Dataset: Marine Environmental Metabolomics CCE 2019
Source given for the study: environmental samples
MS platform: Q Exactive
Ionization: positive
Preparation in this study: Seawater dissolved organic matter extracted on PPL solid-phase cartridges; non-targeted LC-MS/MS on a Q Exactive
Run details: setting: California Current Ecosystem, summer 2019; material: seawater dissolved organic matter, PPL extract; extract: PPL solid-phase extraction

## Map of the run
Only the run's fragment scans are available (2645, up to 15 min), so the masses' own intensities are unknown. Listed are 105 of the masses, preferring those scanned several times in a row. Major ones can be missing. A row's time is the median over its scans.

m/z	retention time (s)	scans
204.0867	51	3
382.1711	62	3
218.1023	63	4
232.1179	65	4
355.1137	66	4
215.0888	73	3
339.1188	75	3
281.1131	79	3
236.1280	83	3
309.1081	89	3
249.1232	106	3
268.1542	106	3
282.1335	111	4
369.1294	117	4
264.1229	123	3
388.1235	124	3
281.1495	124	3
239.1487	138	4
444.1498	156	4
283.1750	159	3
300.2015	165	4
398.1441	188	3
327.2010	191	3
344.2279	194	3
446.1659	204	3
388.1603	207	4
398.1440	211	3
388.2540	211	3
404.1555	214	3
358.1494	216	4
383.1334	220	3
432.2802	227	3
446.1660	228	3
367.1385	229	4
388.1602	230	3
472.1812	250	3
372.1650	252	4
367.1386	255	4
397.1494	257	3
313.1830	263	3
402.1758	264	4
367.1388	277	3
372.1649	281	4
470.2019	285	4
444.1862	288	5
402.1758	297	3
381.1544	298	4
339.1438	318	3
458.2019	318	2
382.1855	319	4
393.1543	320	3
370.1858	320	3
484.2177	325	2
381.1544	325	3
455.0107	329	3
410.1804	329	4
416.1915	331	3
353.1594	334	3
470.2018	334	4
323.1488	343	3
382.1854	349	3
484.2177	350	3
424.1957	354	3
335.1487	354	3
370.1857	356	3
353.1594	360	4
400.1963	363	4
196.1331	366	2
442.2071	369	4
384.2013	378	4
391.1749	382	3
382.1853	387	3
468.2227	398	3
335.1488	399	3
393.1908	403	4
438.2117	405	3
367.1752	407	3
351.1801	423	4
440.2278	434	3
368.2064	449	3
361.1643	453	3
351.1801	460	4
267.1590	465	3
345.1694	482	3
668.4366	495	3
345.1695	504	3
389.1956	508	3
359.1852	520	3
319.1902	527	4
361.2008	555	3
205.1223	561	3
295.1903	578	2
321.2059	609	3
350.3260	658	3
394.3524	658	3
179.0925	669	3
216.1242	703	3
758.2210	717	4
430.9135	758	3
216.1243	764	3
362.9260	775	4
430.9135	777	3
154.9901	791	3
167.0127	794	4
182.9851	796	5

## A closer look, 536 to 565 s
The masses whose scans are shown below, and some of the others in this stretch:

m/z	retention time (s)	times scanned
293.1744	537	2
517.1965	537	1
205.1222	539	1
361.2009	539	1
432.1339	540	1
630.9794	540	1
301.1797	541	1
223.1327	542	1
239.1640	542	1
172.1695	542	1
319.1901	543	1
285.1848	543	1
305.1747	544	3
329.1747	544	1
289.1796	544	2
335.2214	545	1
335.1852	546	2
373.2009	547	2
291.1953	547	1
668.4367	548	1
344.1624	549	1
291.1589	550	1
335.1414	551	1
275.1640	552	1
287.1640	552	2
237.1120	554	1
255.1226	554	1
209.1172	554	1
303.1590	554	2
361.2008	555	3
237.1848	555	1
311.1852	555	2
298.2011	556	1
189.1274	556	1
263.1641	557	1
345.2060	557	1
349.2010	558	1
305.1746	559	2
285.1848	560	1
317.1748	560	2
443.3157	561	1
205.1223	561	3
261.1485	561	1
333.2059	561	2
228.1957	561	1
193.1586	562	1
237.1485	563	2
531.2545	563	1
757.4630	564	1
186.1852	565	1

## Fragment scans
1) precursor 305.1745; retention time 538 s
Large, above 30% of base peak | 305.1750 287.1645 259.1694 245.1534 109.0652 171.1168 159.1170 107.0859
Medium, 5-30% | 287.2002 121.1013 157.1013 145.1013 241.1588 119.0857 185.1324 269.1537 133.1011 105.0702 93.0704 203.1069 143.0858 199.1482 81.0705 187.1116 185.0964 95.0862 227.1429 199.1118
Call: The ion is C18H25O4+. (p = 1.00).
Peak formulas, by exact mass: 81.0705 = C6H9+; 93.0704 = C7H9+; 95.0862 = C7H11+; 105.0702 = C8H9+; 107.0859 = C8H11+; 109.0652 = C7H9O+; 119.0857 = C9H11+; 143.0858 = C11H11+; 171.1168 = C13H15+; 185.0964 = C13H13O+; 185.1324 = C14H17+; 187.1116 = C13H15O+; 199.1118 = C14H15O+; 199.1482 = C15H19+; 203.1069 = C13H15O2+; 227.1429 = C16H19O+ (C2H6O3 lost); 241.1588 = C17H21O+ (CH2O2 + H2O lost); 245.1534 = C16H21O2+ (C2H4O2 lost); 259.1694 = C17H23O2+ (CH2O2 lost); 269.1537 = C18H21O2+ (2 H2O lost); 287.1645 = C18H23O3+ (H2O lost); 305.1750 = C18H25O4+ (precursor)

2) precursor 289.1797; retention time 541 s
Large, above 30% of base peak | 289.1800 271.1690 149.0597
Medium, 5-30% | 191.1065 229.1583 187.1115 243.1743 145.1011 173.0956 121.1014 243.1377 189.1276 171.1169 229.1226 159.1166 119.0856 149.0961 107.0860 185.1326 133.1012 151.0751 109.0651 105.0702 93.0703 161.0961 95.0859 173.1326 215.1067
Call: C18H25O3+; most likely C18H24O3 as [M+H]+. No structure assigned. (p = 0.86).
Peak formulas, by exact mass: 93.0703 = C7H9+; 95.0859 = C7H11+; 105.0702 = C8H9+; 107.0860 = C8H11+; 109.0651 = C7H9O+; 119.0856 = C9H11+; 149.0597 = C9H9O2+; 149.0961 = C10H13O+; 151.0751 = C9H11O2+; 171.1169 = C13H15+; 173.1326 = C13H17+; 185.1326 = C14H17+; 187.1115 = C13H15O+; 189.1276 = C13H17O+; 191.1065 = C12H15O2+ (C6H10O lost); 215.1067 = C14H15O2+ (C4H10O lost); 229.1226 = C15H17O2+ (C3H8O lost); 229.1583 = C16H21O+ (C2H4O2 lost); 243.1377 = C16H19O2+ (C2H6O lost); 243.1743 = C17H23O+ (CH2O2 lost); 271.1690 = C18H23O2+ (H2O lost); 289.1800 = C18H25O3+ (precursor)

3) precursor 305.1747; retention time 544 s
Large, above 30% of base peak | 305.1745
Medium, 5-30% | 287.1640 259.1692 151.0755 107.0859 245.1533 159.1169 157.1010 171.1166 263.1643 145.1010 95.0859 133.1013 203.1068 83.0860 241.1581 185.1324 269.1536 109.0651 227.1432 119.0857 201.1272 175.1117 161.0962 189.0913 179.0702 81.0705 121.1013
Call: The ion is C18H25O4+. (p = 1.00).
Peak formulas, by exact mass: 81.0705 = C6H9+; 83.0860 = C6H11+; 95.0859 = C7H11+; 107.0859 = C8H11+; 109.0651 = C7H9O+; 119.0857 = C9H11+; 151.0755 = C9H11O2+; 171.1166 = C13H15+; 175.1117 = C12H15O+; 179.0702 = C10H11O3+; 185.1324 = C14H17+; 189.0913 = C12H13O2+; 201.1272 = C14H17O+; 203.1068 = C13H15O2+; 227.1432 = C16H19O+ (C2H6O3 lost); 245.1533 = C16H21O2+ (C2H4O2 lost); 259.1692 = C17H23O2+ (CH2O2 lost); 263.1643 = C16H23O3+ (C2H2O lost); 269.1536 = C18H21O2+ (2 H2O lost); 287.1640 = C18H23O3+ (H2O lost); 305.1745 = C18H25O4+ (precursor)

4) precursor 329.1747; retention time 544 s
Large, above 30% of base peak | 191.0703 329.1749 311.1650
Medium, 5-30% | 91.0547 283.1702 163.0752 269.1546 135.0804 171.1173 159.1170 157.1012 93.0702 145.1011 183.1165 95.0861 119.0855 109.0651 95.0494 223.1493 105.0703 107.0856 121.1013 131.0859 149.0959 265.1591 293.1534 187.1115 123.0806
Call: The ion is C20H25O4+. (p = 1.00).
Peak formulas, by exact mass: 91.0547 = C7H7+; 93.0702 = C7H9+; 95.0494 = C6H7O+; 95.0861 = C7H11+; 105.0703 = C8H9+; 107.0856 = C8H11+; 109.0651 = C7H9O+; 119.0855 = C9H11+; 123.0806 = C8H11O+; 131.0859 = C10H11+; 149.0959 = C10H13O+; 163.0752 = C10H11O2+; 171.1173 = C13H15+; 183.1165 = C14H15+; 187.1115 = C13H15O+; 191.0703 = C11H11O3+; 223.1493 = C17H19+; 265.1591 = C19H21O+ (CH2O2 + H2O lost); 269.1546 = C18H21O2+ (C2H4O2 lost); 283.1702 = C19H23O2+ (CH2O2 lost); 293.1534 = C20H21O2+ (2 H2O lost); 311.1650 = C20H23O3+ (H2O lost); 329.1749 = C20H25O4+ (precursor)

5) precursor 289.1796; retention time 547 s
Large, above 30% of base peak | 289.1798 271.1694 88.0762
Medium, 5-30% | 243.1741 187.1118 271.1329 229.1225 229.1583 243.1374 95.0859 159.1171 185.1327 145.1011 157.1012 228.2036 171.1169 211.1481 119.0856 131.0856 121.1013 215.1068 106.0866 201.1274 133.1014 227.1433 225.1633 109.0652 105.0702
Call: The ion is C18H25O3+. (p = 0.98).
Peak formulas, by exact mass: 95.0859 = C7H11+; 105.0702 = C8H9+; 109.0652 = C7H9O+; 119.0856 = C9H11+; 131.0856 = C10H11+; 171.1169 = C13H15+; 185.1327 = C14H17+; 187.1118 = C13H15O+; 201.1274 = C14H17O+ (C4H8O2 lost); 211.1481 = C16H19+ (C2H6O3 lost); 215.1068 = C14H15O2+ (C4H10O lost); 227.1433 = C16H19O+ (C2H6O2 lost); 229.1225 = C15H17O2+ (C3H8O lost); 229.1583 = C16H21O+ (C2H4O2 lost); 243.1741 = C17H23O+ (CH2O2 lost); 271.1694 = C18H23O2+ (H2O lost); 289.1798 = C18H25O3+ (precursor)

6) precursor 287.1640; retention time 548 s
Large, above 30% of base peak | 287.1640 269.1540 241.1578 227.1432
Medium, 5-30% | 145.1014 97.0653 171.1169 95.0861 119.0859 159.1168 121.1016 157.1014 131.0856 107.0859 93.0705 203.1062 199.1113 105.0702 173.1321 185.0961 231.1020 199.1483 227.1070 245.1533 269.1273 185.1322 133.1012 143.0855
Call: The ion is C18H23O3+. This scan alone may not settle the call. (p = 0.98).
Peak formulas, by exact mass: 93.0705 = C7H9+; 95.0861 = C7H11+; 97.0653 = C6H9O+; 105.0702 = C8H9+; 107.0859 = C8H11+; 119.0859 = C9H11+; 131.0856 = C10H11+; 143.0855 = C11H11+; 171.1169 = C13H15+; 173.1321 = C13H17+; 185.0961 = C13H13O+; 185.1322 = C14H17+; 199.1113 = C14H15O+ (C4H8O2 lost); 199.1483 = C15H19+ (C3H4O3 lost); 203.1062 = C13H15O2+ (C5H8O lost); 227.1070 = C15H15O2+ (C3H8O lost); 227.1432 = C16H19O+ (C2H4O2 lost); 231.1020 = C14H15O3+ (C4H8 lost); 245.1533 = C16H21O2+ (C2H2O lost); 269.1540 = C18H21O2+ (H2O lost); 287.1640 = C18H23O3+ (precursor)

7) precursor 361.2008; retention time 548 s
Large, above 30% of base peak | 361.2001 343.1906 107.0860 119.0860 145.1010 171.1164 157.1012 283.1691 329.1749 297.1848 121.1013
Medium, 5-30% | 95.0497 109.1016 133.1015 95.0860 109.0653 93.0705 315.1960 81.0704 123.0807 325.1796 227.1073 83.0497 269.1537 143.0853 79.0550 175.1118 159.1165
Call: The ion is C21H29O5+. (p = 1.00).
Peak formulas, by exact mass: 79.0550 = C6H7+; 81.0704 = C6H9+; 83.0497 = C5H7O+; 93.0705 = C7H9+; 95.0497 = C6H7O+; 95.0860 = C7H11+; 107.0860 = C8H11+; 109.0653 = C7H9O+; 109.1016 = C8H13+; 119.0860 = C9H11+; 123.0807 = C8H11O+; 143.0853 = C11H11+; 171.1164 = C13H15+; 175.1118 = C12H15O+; 227.1073 = C15H15O2+; 269.1537 = C18H21O2+ (C3H8O3 lost); 283.1691 = C19H23O2+ (C2H6O3 lost); 297.1848 = C20H25O2+ (CH2O2 + H2O lost); 315.1960 = C20H27O3+ (CH2O2 lost); 329.1749 = C20H25O4+ (CH4O lost); 343.1906 = C21H27O4+ (H2O lost); 361.2001 = C21H29O5+ (precursor)

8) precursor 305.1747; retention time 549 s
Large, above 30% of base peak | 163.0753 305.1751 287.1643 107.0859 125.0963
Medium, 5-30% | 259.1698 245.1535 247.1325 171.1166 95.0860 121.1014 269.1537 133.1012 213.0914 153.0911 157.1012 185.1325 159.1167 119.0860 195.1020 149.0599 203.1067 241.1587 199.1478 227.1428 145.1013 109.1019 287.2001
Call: The ion is C18H25O4+. (p = 1.00).
Peak formulas, by exact mass: 95.0860 = C7H11+; 107.0859 = C8H11+; 109.1019 = C8H13+; 119.0860 = C9H11+; 125.0963 = C8H13O+; 149.0599 = C9H9O2+; 153.0911 = C9H13O2+; 163.0753 = C10H11O2+; 171.1166 = C13H15+; 185.1325 = C14H17+; 195.1020 = C11H15O3+; 199.1478 = C15H19+; 203.1067 = C13H15O2+; 227.1428 = C16H19O+ (C2H6O3 lost); 241.1587 = C17H21O+ (CH2O2 + H2O lost); 245.1535 = C16H21O2+ (C2H4O2 lost); 259.1698 = C17H23O2+ (CH2O2 lost); 269.1537 = C18H21O2+ (2 H2O lost); 287.1643 = C18H23O3+ (H2O lost); 305.1751 = C18H25O4+ (precursor)

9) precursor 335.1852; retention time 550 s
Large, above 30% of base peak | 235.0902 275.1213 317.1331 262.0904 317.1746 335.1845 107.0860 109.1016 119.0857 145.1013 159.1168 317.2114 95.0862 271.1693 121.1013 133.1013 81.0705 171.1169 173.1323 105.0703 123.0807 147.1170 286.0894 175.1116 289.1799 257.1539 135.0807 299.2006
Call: Ion formula probably C19H27O5+. (p = 0.75).
Peak formulas, by exact mass: 81.0705 = C6H9+; 95.0862 = C7H11+; 105.0703 = C8H9+; 107.0860 = C8H11+; 109.1016 = C8H13+; 119.0857 = C9H11+; 123.0807 = C8H11O+; 147.1170 = C11H15+; 171.1169 = C13H15+; 173.1323 = C13H17+; 175.1116 = C12H15O+; 257.1539 = C17H21O2+ (C2H6O3 lost); 271.1693 = C18H23O2+ (CH2O2 + H2O lost); 289.1799 = C18H25O3+ (CH2O2 lost); 317.1746 = C19H25O4+ (H2O lost); 335.1845 = C19H27O5+ (precursor)

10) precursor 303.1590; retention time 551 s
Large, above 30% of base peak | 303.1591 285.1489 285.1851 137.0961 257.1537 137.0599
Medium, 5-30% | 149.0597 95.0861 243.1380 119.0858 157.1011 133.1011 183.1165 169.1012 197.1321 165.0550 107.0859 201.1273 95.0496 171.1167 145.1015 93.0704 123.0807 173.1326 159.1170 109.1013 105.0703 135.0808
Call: The ion is C18H23O4+. (p = 0.97).
Peak formulas, by exact mass: 93.0704 = C7H9+; 95.0496 = C6H7O+; 95.0861 = C7H11+; 105.0703 = C8H9+; 107.0859 = C8H11+; 109.1013 = C8H13+; 119.0858 = C9H11+; 123.0807 = C8H11O+; 137.0599 = C8H9O2+; 137.0961 = C9H13O+; 149.0597 = C9H9O2+; 165.0550 = C9H9O3+; 169.1012 = C13H13+; 171.1167 = C13H15+; 173.1326 = C13H17+; 183.1165 = C14H15+; 197.1321 = C15H17+; 201.1273 = C14H17O+; 243.1380 = C16H19O2+ (C2H4O2 lost); 257.1537 = C17H21O2+ (CH2O2 lost); 285.1489 = C18H21O3+ (H2O lost); 303.1591 = C18H23O4+ (precursor)

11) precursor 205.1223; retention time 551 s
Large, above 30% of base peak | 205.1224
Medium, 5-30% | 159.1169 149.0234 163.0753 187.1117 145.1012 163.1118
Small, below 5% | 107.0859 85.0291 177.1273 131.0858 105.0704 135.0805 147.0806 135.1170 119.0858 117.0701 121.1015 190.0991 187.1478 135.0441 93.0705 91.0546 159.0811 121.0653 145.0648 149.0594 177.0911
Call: The ion is C13H17O2+. (p = 1.00).
Peak formulas, by exact mass: 85.0291 = C4H5O2+; 91.0546 = C7H7+; 93.0705 = C7H9+; 105.0704 = C8H9+; 107.0859 = C8H11+ (C5H6O2 lost); 117.0701 = C9H9+ (C4H8O2 lost); 119.0858 = C9H11+ (C4H6O2 lost); 121.0653 = C8H9O+ (C5H8O lost); 131.0858 = C10H11+ (C3H6O2 lost); 135.0441 = C8H7O2+ (C5H10 lost); 135.1170 = C10H15+ (C3H2O2 lost); 145.0648 = C10H9O+ (C3H8O lost); 147.0806 = C10H11O+ (C3H6O lost); 149.0594 = C9H9O2+ (C4H8 lost); 159.0811 = C11H11O+ (C2H6O lost); 163.0753 = C10H11O2+ (C3H6 lost); 163.1118 = C11H15O+ (C2H2O lost); 177.0911 = C11H13O2+ (C2H4 lost); 177.1273 = C12H17O+ (CO lost); 187.1117 = C13H15O+ (H2O lost); 190.0991 = C12H14O2+•; 205.1224 = C13H17O2+ (precursor)

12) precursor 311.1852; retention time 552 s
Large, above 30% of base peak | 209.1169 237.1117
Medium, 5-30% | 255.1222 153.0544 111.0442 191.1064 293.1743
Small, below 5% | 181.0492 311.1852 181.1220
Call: C17H27O5+; most likely C17H26O5 as [M+H]+. No structure assigned. (p = 0.83).
Peak formulas, by exact mass: 111.0442 = C6H7O2+; 153.0544 = C8H9O3+; 181.0492 = C9H9O4+; 191.1064 = C12H15O2+; 209.1169 = C12H17O3+; 237.1117 = C13H17O4+ (C4H10O lost); 311.1852 = C17H27O5+ (precursor)

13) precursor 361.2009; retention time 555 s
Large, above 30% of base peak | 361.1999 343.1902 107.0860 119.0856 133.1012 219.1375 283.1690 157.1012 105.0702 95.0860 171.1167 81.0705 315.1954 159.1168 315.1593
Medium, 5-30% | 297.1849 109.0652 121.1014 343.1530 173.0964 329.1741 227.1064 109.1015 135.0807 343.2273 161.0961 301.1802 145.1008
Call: The ion is C21H29O5+. (p = 1.00).
Peak formulas, by exact mass: 81.0705 = C6H9+; 95.0860 = C7H11+; 105.0702 = C8H9+; 107.0860 = C8H11+; 109.0652 = C7H9O+; 109.1015 = C8H13+; 119.0856 = C9H11+; 171.1167 = C13H15+; 227.1064 = C15H15O2+; 283.1690 = C19H23O2+ (C2H6O3 lost); 297.1849 = C20H25O2+ (CH2O2 + H2O lost); 301.1802 = C19H25O3+ (C2H4O2 lost); 315.1593 = C19H23O4+ (C2H6O lost); 315.1954 = C20H27O3+ (CH2O2 lost); 361.1999 = C21H29O5+ (precursor)

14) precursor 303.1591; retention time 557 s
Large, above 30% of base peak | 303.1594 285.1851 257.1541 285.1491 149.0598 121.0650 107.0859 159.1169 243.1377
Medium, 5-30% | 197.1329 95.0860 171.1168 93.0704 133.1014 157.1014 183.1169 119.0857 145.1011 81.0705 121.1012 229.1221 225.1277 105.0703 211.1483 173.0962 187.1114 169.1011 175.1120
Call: The ion is C18H23O4+. (p = 1.00).
Peak formulas, by exact mass: 81.0705 = C6H9+; 93.0704 = C7H9+; 95.0860 = C7H11+; 105.0703 = C8H9+; 107.0859 = C8H11+; 119.0857 = C9H11+; 121.0650 = C8H9O+; 149.0598 = C9H9O2+; 169.1011 = C13H13+; 171.1168 = C13H15+; 175.1120 = C12H15O+; 183.1169 = C14H15+; 187.1114 = C13H15O+; 197.1329 = C15H17+; 211.1483 = C16H19+ (C2H4O4 lost); 225.1277 = C16H17O+ (C2H6O3 lost); 229.1221 = C15H17O2+ (C3H6O2 lost); 243.1377 = C16H19O2+ (C2H4O2 lost); 257.1541 = C17H21O2+ (CH2O2 lost); 285.1491 = C18H21O3+ (H2O lost); 303.1594 = C18H23O4+ (precursor)

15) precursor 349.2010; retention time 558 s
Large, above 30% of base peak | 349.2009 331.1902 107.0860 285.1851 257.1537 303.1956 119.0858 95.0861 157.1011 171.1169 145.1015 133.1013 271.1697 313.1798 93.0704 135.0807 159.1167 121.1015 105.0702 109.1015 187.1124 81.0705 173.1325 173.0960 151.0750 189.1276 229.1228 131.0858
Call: C20H29O5+; most likely C20H28O5 as [M+H]+. No structure assigned. (p = 0.89).
Peak formulas, by exact mass: 81.0705 = C6H9+; 93.0704 = C7H9+; 95.0861 = C7H11+; 105.0702 = C8H9+; 107.0860 = C8H11+; 109.1015 = C8H13+; 119.0858 = C9H11+; 131.0858 = C10H11+; 151.0750 = C9H11O2+; 171.1169 = C13H15+; 173.1325 = C13H17+; 187.1124 = C13H15O+; 189.1276 = C13H17O+; 229.1228 = C15H17O2+; 257.1537 = C17H21O2+ (C3H8O3 lost); 271.1697 = C18H23O2+ (C2H6O3 lost); 285.1851 = C19H25O2+ (CH2O2 + H2O lost); 303.1956 = C19H27O3+ (CH2O2 lost); 313.1798 = C20H25O3+ (2 H2O lost); 349.2009 = C20H29O5+ (precursor)

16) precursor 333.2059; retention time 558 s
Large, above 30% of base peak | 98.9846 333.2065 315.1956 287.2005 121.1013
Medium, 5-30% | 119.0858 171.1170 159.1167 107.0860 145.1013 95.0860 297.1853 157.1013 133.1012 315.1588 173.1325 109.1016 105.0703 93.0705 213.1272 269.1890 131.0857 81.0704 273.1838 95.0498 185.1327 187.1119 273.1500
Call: The ion is C20H29O4+. (p = 1.00).
Peak formulas, by exact mass: 81.0704 = C6H9+; 93.0705 = C7H9+; 95.0498 = C6H7O+; 95.0860 = C7H11+; 105.0703 = C8H9+; 107.0860 = C8H11+; 109.1016 = C8H13+; 119.0858 = C9H11+; 131.0857 = C10H11+; 171.1170 = C13H15+; 173.1325 = C13H17+; 185.1327 = C14H17+; 187.1119 = C13H15O+; 213.1272 = C15H17O+; 273.1500 = C17H21O3+ (C3H8O lost); 287.2005 = C19H27O2+ (CH2O2 lost); 297.1853 = C20H25O2+ (2 H2O lost); 315.1956 = C20H27O3+ (H2O lost); 333.2065 = C20H29O4+ (precursor)

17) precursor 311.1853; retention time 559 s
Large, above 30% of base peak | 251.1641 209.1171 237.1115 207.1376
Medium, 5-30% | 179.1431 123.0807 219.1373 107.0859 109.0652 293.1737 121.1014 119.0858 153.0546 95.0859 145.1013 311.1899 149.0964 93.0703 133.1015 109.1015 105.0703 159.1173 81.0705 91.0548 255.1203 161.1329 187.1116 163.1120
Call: C17H27O5+; most likely C17H26O5 as [M+H]+. No structure assigned. (p = 0.77).
Peak formulas, by exact mass: 81.0705 = C6H9+; 91.0548 = C7H7+; 93.0703 = C7H9+; 95.0859 = C7H11+; 105.0703 = C8H9+; 107.0859 = C8H11+; 109.0652 = C7H9O+; 109.1015 = C8H13+; 119.0858 = C9H11+; 123.0807 = C8H11O+; 149.0964 = C10H13O+; 153.0546 = C8H9O3+; 161.1329 = C12H17+; 163.1120 = C11H15O+; 179.1431 = C12H19O+; 207.1376 = C13H19O2+; 209.1171 = C12H17O3+; 251.1641 = C15H23O3+ (C2H4O2 lost)

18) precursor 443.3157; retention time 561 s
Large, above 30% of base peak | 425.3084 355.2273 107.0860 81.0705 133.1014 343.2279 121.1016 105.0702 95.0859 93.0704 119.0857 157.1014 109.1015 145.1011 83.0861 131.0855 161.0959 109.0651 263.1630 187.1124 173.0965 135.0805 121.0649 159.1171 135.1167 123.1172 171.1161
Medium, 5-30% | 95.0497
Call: The ion is C28H43O4+. (p = 1.00).
Peak formulas, by exact mass: 81.0705 = C6H9+; 83.0861 = C6H11+; 93.0704 = C7H9+; 95.0497 = C6H7O+; 95.0859 = C7H11+; 105.0702 = C8H9+; 107.0860 = C8H11+; 109.0651 = C7H9O+; 109.1015 = C8H13+; 119.0857 = C9H11+; 121.0649 = C8H9O+; 123.1172 = C9H15+; 131.0855 = C10H11+; 135.1167 = C10H15+; 187.1124 = C13H15O+; 343.2279 = C22H31O3+; 355.2273 = C23H31O3+ (C5H12O lost)

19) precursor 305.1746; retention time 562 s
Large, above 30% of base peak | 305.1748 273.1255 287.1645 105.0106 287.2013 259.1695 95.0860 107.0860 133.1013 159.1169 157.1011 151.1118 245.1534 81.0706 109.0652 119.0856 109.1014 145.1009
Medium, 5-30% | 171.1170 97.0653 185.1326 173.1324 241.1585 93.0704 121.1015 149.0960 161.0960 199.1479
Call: The ion is C18H25O4+. (p = 0.97).
Peak formulas, by exact mass: 81.0706 = C6H9+; 93.0704 = C7H9+; 95.0860 = C7H11+; 97.0653 = C6H9O+; 107.0860 = C8H11+; 109.0652 = C7H9O+; 109.1014 = C8H13+; 119.0856 = C9H11+; 149.0960 = C10H13O+; 151.1118 = C10H15O+; 171.1170 = C13H15+; 173.1324 = C13H17+; 185.1326 = C14H17+; 199.1479 = C15H19+; 241.1585 = C17H21O+ (CH2O2 + H2O lost); 245.1534 = C16H21O2+ (C2H4O2 lost); 259.1695 = C17H23O2+ (CH2O2 lost); 287.1645 = C18H23O3+ (H2O lost); 305.1748 = C18H25O4+ (precursor)

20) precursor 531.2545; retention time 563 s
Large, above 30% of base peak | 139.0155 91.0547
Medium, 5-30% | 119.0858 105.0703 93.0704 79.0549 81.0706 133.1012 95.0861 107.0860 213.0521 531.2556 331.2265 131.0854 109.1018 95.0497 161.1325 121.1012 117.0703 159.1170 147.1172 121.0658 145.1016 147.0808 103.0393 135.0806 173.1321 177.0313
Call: Fragments with one fitting formula: 161.1325 C12H17+, 147.1172 C11H15+, 119.0858 C9H11+, 117.0703 C9H9+, 109.1018 C8H13+, 107.0860 C8H11+, 105.0703 C8H9+, 103.0393 C4H7O3+, 95.0861 C7H11+, 95.0497 C6H7O+, 93.0704 C7H9+, 91.0547 C7H7+, 81.0706 C6H9+, 79.0549 C6H7+.

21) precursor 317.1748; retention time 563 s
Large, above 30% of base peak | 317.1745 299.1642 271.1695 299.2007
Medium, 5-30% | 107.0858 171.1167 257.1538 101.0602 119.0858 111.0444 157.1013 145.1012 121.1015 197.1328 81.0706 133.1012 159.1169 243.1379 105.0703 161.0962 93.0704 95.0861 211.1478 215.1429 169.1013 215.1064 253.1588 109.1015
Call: C19H25O4+; most likely C19H24O4 as [M+H]+. No structure assigned. (p = 0.72).
Peak formulas, by exact mass: 81.0706 = C6H9+; 93.0704 = C7H9+; 95.0861 = C7H11+; 101.0602 = C5H9O2+; 105.0703 = C8H9+; 107.0858 = C8H11+; 109.1015 = C8H13+; 111.0444 = C6H7O2+; 119.0858 = C9H11+; 169.1013 = C13H13+; 171.1167 = C13H15+; 197.1328 = C15H17+; 211.1478 = C16H19+; 215.1064 = C14H15O2+; 215.1429 = C15H19O+; 243.1379 = C16H19O2+ (C3H6O2 lost); 253.1588 = C18H21O+ (CH2O2 + H2O lost); 257.1538 = C17H21O2+ (C2H4O2 lost); 271.1695 = C18H23O2+ (CH2O2 lost); 299.1642 = C19H23O3+ (H2O lost); 317.1745 = C19H25O4+ (precursor)

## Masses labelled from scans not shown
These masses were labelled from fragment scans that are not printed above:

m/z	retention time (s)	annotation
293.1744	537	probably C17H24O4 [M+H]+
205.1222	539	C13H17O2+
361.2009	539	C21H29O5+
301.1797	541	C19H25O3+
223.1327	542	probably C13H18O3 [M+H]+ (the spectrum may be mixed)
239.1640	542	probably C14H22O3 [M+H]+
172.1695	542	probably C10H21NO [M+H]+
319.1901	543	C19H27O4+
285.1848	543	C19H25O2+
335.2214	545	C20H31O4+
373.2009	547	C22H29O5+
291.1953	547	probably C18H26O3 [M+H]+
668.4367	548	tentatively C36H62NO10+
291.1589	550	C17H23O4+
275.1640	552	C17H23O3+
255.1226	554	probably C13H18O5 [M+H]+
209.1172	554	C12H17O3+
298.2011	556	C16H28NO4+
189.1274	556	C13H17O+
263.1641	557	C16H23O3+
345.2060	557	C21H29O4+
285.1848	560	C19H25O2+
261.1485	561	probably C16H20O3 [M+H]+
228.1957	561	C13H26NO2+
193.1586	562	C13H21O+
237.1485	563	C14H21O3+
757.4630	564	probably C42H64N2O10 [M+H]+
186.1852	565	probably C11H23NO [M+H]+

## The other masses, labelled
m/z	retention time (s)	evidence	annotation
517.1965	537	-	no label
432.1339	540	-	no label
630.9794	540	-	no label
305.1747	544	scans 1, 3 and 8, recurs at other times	C18H25O4+ (perhaps background, or a peak's tail)
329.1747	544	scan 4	C20H25O4+
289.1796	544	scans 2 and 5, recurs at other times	probably C18H24O3 [M+H]+ (perhaps background, or a peak's tail)
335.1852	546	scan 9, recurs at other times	tentatively C19H27O5+ (perhaps background, or a peak's tail)
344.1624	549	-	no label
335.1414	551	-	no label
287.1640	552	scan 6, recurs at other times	probably C18H23O3+ (perhaps background, or a peak's tail)
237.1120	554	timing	probably [M+H-H2O]+ of the molecule that gives 255.1226 (C13H18O5)
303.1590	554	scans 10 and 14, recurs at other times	C18H23O4+ (perhaps background, or a peak's tail)
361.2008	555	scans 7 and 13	C21H29O5+
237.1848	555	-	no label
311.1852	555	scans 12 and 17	probably C17H26O5 [M+H]+
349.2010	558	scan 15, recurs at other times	probably C20H28O5 [M+H]+ (perhaps background, or a peak's tail)
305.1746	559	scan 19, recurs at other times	C18H25O4+ (perhaps background, or a peak's tail)
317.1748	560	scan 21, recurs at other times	probably C19H24O4 [M+H]+ (perhaps background, or a peak's tail)
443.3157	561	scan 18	C28H43O4+
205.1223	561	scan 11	C13H17O2+
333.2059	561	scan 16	C20H29O4+
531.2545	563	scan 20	no label

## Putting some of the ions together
- At 554 s, 2 masses probably come from one molecule, C13H18O5: 255.1226 [M+H]+ and 237.1120 [M+H-H2O]+.